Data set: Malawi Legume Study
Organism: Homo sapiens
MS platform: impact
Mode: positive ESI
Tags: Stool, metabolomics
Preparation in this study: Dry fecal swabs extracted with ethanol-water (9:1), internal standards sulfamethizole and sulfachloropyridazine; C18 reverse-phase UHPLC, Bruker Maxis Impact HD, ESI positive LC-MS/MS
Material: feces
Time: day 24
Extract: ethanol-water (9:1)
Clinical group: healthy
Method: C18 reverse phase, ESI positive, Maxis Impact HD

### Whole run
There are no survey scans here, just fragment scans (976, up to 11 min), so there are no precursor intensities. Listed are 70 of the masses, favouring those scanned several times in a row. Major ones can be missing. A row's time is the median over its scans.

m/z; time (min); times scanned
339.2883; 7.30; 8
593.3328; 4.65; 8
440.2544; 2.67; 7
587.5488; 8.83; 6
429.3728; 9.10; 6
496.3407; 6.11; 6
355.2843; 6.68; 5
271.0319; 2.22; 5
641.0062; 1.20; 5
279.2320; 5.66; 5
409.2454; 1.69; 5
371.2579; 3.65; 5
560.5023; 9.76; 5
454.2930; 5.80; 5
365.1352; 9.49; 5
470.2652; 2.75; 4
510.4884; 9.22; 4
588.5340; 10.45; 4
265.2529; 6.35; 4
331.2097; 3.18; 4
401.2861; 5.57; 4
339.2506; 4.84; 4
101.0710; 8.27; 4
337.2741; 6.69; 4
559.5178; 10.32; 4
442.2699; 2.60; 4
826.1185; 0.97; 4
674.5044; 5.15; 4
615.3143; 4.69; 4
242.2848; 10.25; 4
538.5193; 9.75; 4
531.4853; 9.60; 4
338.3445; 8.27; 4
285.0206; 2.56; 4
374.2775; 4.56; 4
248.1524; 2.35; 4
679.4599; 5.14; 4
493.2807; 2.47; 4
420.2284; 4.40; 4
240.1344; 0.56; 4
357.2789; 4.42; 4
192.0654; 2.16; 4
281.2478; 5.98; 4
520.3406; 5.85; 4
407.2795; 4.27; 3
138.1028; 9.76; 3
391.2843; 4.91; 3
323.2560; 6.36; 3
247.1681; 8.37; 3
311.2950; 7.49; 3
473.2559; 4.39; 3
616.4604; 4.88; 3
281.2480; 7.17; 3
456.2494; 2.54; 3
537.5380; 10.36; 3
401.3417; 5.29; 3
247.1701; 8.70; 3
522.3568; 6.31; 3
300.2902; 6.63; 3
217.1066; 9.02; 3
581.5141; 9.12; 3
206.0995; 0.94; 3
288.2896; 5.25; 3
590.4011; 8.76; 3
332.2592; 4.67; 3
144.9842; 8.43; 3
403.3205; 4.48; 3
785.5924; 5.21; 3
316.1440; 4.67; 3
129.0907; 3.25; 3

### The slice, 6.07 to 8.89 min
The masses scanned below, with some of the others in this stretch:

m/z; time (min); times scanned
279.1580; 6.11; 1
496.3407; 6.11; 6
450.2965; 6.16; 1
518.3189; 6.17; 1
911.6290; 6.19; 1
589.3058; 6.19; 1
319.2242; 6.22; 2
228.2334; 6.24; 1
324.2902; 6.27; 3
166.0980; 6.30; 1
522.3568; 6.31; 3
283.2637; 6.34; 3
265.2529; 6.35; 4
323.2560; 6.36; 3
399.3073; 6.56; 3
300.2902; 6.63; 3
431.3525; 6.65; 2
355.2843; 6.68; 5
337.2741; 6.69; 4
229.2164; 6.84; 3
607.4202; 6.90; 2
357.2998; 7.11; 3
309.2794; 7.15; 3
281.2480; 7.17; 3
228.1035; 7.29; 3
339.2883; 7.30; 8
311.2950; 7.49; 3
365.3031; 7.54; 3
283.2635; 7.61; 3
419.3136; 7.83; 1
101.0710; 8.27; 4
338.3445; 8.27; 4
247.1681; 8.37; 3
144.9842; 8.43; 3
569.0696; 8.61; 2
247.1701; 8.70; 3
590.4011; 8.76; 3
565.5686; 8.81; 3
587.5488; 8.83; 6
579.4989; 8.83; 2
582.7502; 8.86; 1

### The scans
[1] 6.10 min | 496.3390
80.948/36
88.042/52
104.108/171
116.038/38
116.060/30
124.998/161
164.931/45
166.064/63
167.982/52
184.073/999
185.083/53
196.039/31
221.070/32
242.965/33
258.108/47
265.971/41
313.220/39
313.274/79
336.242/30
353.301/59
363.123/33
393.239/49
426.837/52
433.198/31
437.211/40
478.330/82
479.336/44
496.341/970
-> [M+H]+ of LPC 16:0, C24H50NO7P (rule-based lipid annotation). Branching and the place of the chain on the backbone are not determined.
Peaks:
  m/z 496.341 C24H51NO7P+ (precursor)
  m/z 478.330 C24H49NO6P+ (H2O lost)
  m/z 393.239 C19H38O6P+
  m/z 313.274 C19H37O3+
  m/z 184.073 C5H15NO4P+
  m/z 166.064 C12H8N+
  m/z 104.108 C5H14NO+

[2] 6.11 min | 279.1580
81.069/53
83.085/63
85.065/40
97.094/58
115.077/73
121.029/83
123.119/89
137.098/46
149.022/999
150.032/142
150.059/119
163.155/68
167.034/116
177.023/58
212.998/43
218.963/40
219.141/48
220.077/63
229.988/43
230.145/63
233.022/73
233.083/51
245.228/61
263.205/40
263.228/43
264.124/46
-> C16H23O4+; most likely C16H22O4 as [M+H]+. No structure assigned. Likely class: Benzene and substituted derivatives.
Peaks:
  m/z 167.034 C8H7O4+
  m/z 149.022 C8H5O3+
  m/z 121.029 C7H5O2+
  m/z 85.065 C5H9O+
  m/z 83.085 C6H11+
  m/z 81.069 C6H9+
Candidates for C16H22O4 [M+H]+, with the chance of each:
  Dibutyl phthalate, CCCCOC(=O)c1ccccc1C(=O)OCCCC, p=11%
  Diisobutyl phthalate, CC(C)COC(=O)c1ccccc1C(=O)OCC(C)C, p=7%
  Butyl isobutyl phthalate, CCCCOC(=O)c1ccccc1C(=O)OCC(C)C, p=4%
  Octyl hydrogen phthalate, CCCCCCCCOC(=O)c1ccccc1C(=O)O, p=4%
  none of these, p=74%

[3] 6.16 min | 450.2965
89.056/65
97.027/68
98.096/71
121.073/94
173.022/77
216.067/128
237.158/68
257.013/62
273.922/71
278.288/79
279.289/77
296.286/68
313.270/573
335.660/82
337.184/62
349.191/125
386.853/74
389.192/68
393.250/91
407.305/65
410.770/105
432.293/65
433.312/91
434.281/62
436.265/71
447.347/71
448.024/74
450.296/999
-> Tentative composition C22H45NO6P+. A better scan would help confirm this.

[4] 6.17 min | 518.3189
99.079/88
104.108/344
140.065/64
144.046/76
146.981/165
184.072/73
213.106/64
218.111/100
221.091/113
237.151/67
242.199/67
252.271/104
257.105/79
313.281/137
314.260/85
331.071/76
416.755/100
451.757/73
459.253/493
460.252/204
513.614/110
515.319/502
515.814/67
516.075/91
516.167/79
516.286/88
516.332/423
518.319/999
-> Comes out with scan 1, and the two masses fit one molecule, C24H50NO7P, as [M+H]+ there and [M+Na]+ here. So this ion is probably C24H50NNaO7P+.

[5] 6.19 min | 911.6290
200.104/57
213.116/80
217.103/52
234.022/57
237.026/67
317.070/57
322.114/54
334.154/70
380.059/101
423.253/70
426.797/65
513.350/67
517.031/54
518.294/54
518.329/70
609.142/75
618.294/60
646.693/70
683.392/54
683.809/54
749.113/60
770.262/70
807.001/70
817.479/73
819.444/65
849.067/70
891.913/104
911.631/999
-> Tentative composition C45H92NaO16+. Another ion of the same compound would help confirm this.

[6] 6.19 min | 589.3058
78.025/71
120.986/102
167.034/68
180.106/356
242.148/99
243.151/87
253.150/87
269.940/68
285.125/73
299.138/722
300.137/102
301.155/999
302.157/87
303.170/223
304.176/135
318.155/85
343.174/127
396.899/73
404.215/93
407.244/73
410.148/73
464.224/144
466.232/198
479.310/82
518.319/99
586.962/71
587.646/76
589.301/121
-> C33H41N4O6+; most likely C33H40N4O6 as [M+H]+. No structure assigned. Likely class: Tetrapyrroles and derivatives. A better scan would help confirm this.
Peaks:
  m/z 589.301 C33H41N4O6+ (precursor)
  m/z 466.232 C26H32N3O5+
  m/z 464.224 C31H30NO3+
  m/z 304.176 C14H26NO6+
  m/z 303.170 C17H23N2O3+
  m/z 301.155 C17H21N2O3+
  m/z 299.138 C17H19N2O3+
  m/z 285.125 C16H17N2O3+
  m/z 253.150 C8H21N4O5+
  m/z 243.151 C15H19N2O+
  m/z 167.034 C8H7O4+
Candidates for C33H40N4O6 [M+H]+, with the chance of each:
  C=CC1=C(C)C(Cc2[nH]c(Cc3[nH]c(CC4NC(=O)C(C)=C4C=C)c(C)c3CCC(=O)O)c(CCC(=O)O)c2C)NC1=O, p=17%
  none of these, p=83%

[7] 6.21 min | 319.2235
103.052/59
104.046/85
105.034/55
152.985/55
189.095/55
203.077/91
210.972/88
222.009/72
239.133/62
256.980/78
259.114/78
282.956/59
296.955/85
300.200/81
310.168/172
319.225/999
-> Composition C18H32NaO3+; not identified further. Another ion of the same compound would help confirm this.

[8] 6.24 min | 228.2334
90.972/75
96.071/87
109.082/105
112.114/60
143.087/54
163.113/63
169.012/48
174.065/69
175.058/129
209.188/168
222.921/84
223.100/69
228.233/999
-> Tentative composition C14H30NO+. A better scan would help confirm this.

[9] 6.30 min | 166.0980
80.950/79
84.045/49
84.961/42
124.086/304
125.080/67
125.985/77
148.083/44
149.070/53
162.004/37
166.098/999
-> Tentative composition C8H12N3O+. A better scan would help confirm this.
Peaks:
  m/z 166.098 C8H12N3O+ (precursor)
  m/z 149.070 C8H9N2O+ (NH3 lost)
  m/z 124.086 C6H10N3+ (C2H2O lost)
  m/z 84.045 C4H6NO+ (C4H6N2 lost)

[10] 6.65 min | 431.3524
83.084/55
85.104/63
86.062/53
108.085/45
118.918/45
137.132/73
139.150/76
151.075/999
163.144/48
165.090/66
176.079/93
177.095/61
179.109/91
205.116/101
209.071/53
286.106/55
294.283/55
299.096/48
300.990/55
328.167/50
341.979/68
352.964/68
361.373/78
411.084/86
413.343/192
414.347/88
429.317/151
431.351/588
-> Composition C28H47O3+; not identified further.
Peaks:
  m/z 431.351 C28H47O3+ (precursor)
  m/z 413.343 C28H45O2+ (H2O lost)
  m/z 151.075 C9H11O2+
  m/z 137.132 C10H17+

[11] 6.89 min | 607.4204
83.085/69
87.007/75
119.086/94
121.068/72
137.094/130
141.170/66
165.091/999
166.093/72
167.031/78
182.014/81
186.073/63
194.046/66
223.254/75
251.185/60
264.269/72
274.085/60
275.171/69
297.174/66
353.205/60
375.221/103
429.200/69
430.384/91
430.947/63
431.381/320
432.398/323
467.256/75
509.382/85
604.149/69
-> Composition C35H59O8+; not identified further.
Peaks:
  m/z 509.382 C30H53O6+ (C5H6O2 lost)
  m/z 251.185 C12H27O5+
  m/z 165.091 C10H13O2+
  m/z 119.086 C9H11+
  m/z 87.007 C3H3O3+
  m/z 83.085 C6H11+

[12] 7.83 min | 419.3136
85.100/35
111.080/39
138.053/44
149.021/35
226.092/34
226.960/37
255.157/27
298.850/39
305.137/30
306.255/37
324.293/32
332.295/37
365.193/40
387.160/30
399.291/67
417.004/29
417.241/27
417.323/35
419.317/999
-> Tentative composition C24H44NaO4+. Another ion of the same compound would help confirm this.

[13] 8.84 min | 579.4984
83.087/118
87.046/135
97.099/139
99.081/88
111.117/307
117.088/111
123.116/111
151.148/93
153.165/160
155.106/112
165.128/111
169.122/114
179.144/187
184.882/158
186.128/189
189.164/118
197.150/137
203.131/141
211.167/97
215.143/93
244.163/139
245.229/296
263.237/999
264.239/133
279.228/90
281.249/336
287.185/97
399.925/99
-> Composition C36H67O5+; not identified further.
Peaks:
  m/z 287.185 C15H27O5+
  m/z 281.249 C18H33O2+
  m/z 263.237 C18H31O+
  m/z 215.143 C15H19O+
  m/z 189.164 C14H21+
  m/z 179.144 C12H19O+
  m/z 169.122 C10H17O2+
  m/z 165.128 C11H17O+
  m/z 155.106 C9H15O2+
  m/z 153.165 C11H21+
  m/z 151.148 C11H19+
  m/z 123.116 C9H15+
  m/z 111.117 C8H15+
  m/z 99.081 C6H11O+
  m/z 83.087 C6H11+
Candidates for C36H66O5 [M+H]+, with the chance of each:
  CCCCCCC(O)CC=CCCCCCCCC(=O)OC(=O)CCCCCCCC=CCC(O)CCCCCC, p=10%
  CCCCCCC(O)CC=CCCCCCCCC(=O)OC(CC=CCCCCCCCC(=O)O)CCCCCC, p=6%
  CCCCCC=CCCC(CCCCCCCC(=O)O)OC(CCC=CCCCCC)CCCCCCCC(=O)O, p=3%
  none of these, p=81%

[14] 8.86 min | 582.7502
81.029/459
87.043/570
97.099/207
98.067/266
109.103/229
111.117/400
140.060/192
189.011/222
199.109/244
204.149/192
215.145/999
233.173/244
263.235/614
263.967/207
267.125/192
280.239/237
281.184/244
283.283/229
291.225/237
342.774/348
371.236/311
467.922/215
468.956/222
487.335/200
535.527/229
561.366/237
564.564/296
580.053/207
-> Low-mass fragments fit 111.117 C8H15+, 87.043 C4H7O2+. No confident formula. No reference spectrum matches.

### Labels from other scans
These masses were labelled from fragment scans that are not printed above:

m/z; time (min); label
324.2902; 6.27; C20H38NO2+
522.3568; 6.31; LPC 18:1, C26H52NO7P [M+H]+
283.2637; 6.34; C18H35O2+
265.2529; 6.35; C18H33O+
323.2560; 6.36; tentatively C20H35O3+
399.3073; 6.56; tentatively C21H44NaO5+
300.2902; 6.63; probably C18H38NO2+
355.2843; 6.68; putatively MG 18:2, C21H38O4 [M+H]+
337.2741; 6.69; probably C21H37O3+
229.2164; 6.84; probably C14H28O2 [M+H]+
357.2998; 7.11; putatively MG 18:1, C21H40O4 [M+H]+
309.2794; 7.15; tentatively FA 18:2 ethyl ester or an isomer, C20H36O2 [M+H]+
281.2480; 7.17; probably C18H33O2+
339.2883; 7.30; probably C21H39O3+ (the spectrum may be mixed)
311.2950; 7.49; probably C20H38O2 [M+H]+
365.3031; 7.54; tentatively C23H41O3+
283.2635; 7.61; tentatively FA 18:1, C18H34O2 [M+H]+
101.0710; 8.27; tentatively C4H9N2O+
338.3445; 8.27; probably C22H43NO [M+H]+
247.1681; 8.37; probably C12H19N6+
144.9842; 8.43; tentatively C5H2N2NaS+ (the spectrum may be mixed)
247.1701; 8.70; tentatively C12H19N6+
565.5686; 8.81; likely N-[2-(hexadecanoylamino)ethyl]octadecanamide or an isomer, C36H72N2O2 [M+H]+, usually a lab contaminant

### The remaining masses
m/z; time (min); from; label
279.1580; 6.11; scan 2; probably C16H22O4 [M+H]+
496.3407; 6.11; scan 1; LPC 16:0, C24H50NO7P [M+H]+
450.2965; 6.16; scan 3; tentatively C22H45NO6P+
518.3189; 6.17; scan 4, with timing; probably [M+Na]+ of the molecule that gives 496.3407 (LPC 16:0)
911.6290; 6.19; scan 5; tentatively C45H92NaO16+
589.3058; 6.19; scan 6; probably C33H40N4O6 [M+H]+
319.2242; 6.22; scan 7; probably C18H32NaO3+
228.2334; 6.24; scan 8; tentatively C14H30NO+
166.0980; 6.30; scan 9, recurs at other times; tentatively C8H12N3O+ (perhaps background, or a peak's tail)
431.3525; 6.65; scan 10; C28H47O3+
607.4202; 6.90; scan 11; C35H59O8+
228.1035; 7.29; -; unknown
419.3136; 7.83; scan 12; tentatively C24H44NaO4+
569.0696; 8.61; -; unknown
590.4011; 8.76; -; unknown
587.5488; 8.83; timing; probably [M+Na]+ of the molecule that gives 565.5686 (likely N-[2-(hexadecanoylamino)ethyl]octadecanamide or an isomer), usually a lab contaminant
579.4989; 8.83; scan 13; C36H67O5+
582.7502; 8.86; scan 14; unknown

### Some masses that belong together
- At 6.11 min, 2 masses probably come from one molecule, LPC 16:0 (C24H50NO7P): 496.3407 [M+H]+ and 518.3189 [M+Na]+.
- At 8.81 min, 2 masses probably come from one molecule, likely N-[2-(hexadecanoylamino)ethyl]octadecanamide or an isomer (C36H72N2O2), usually a lab contaminant: 565.5686 [M+H]+ and 587.5488 [M+Na]+.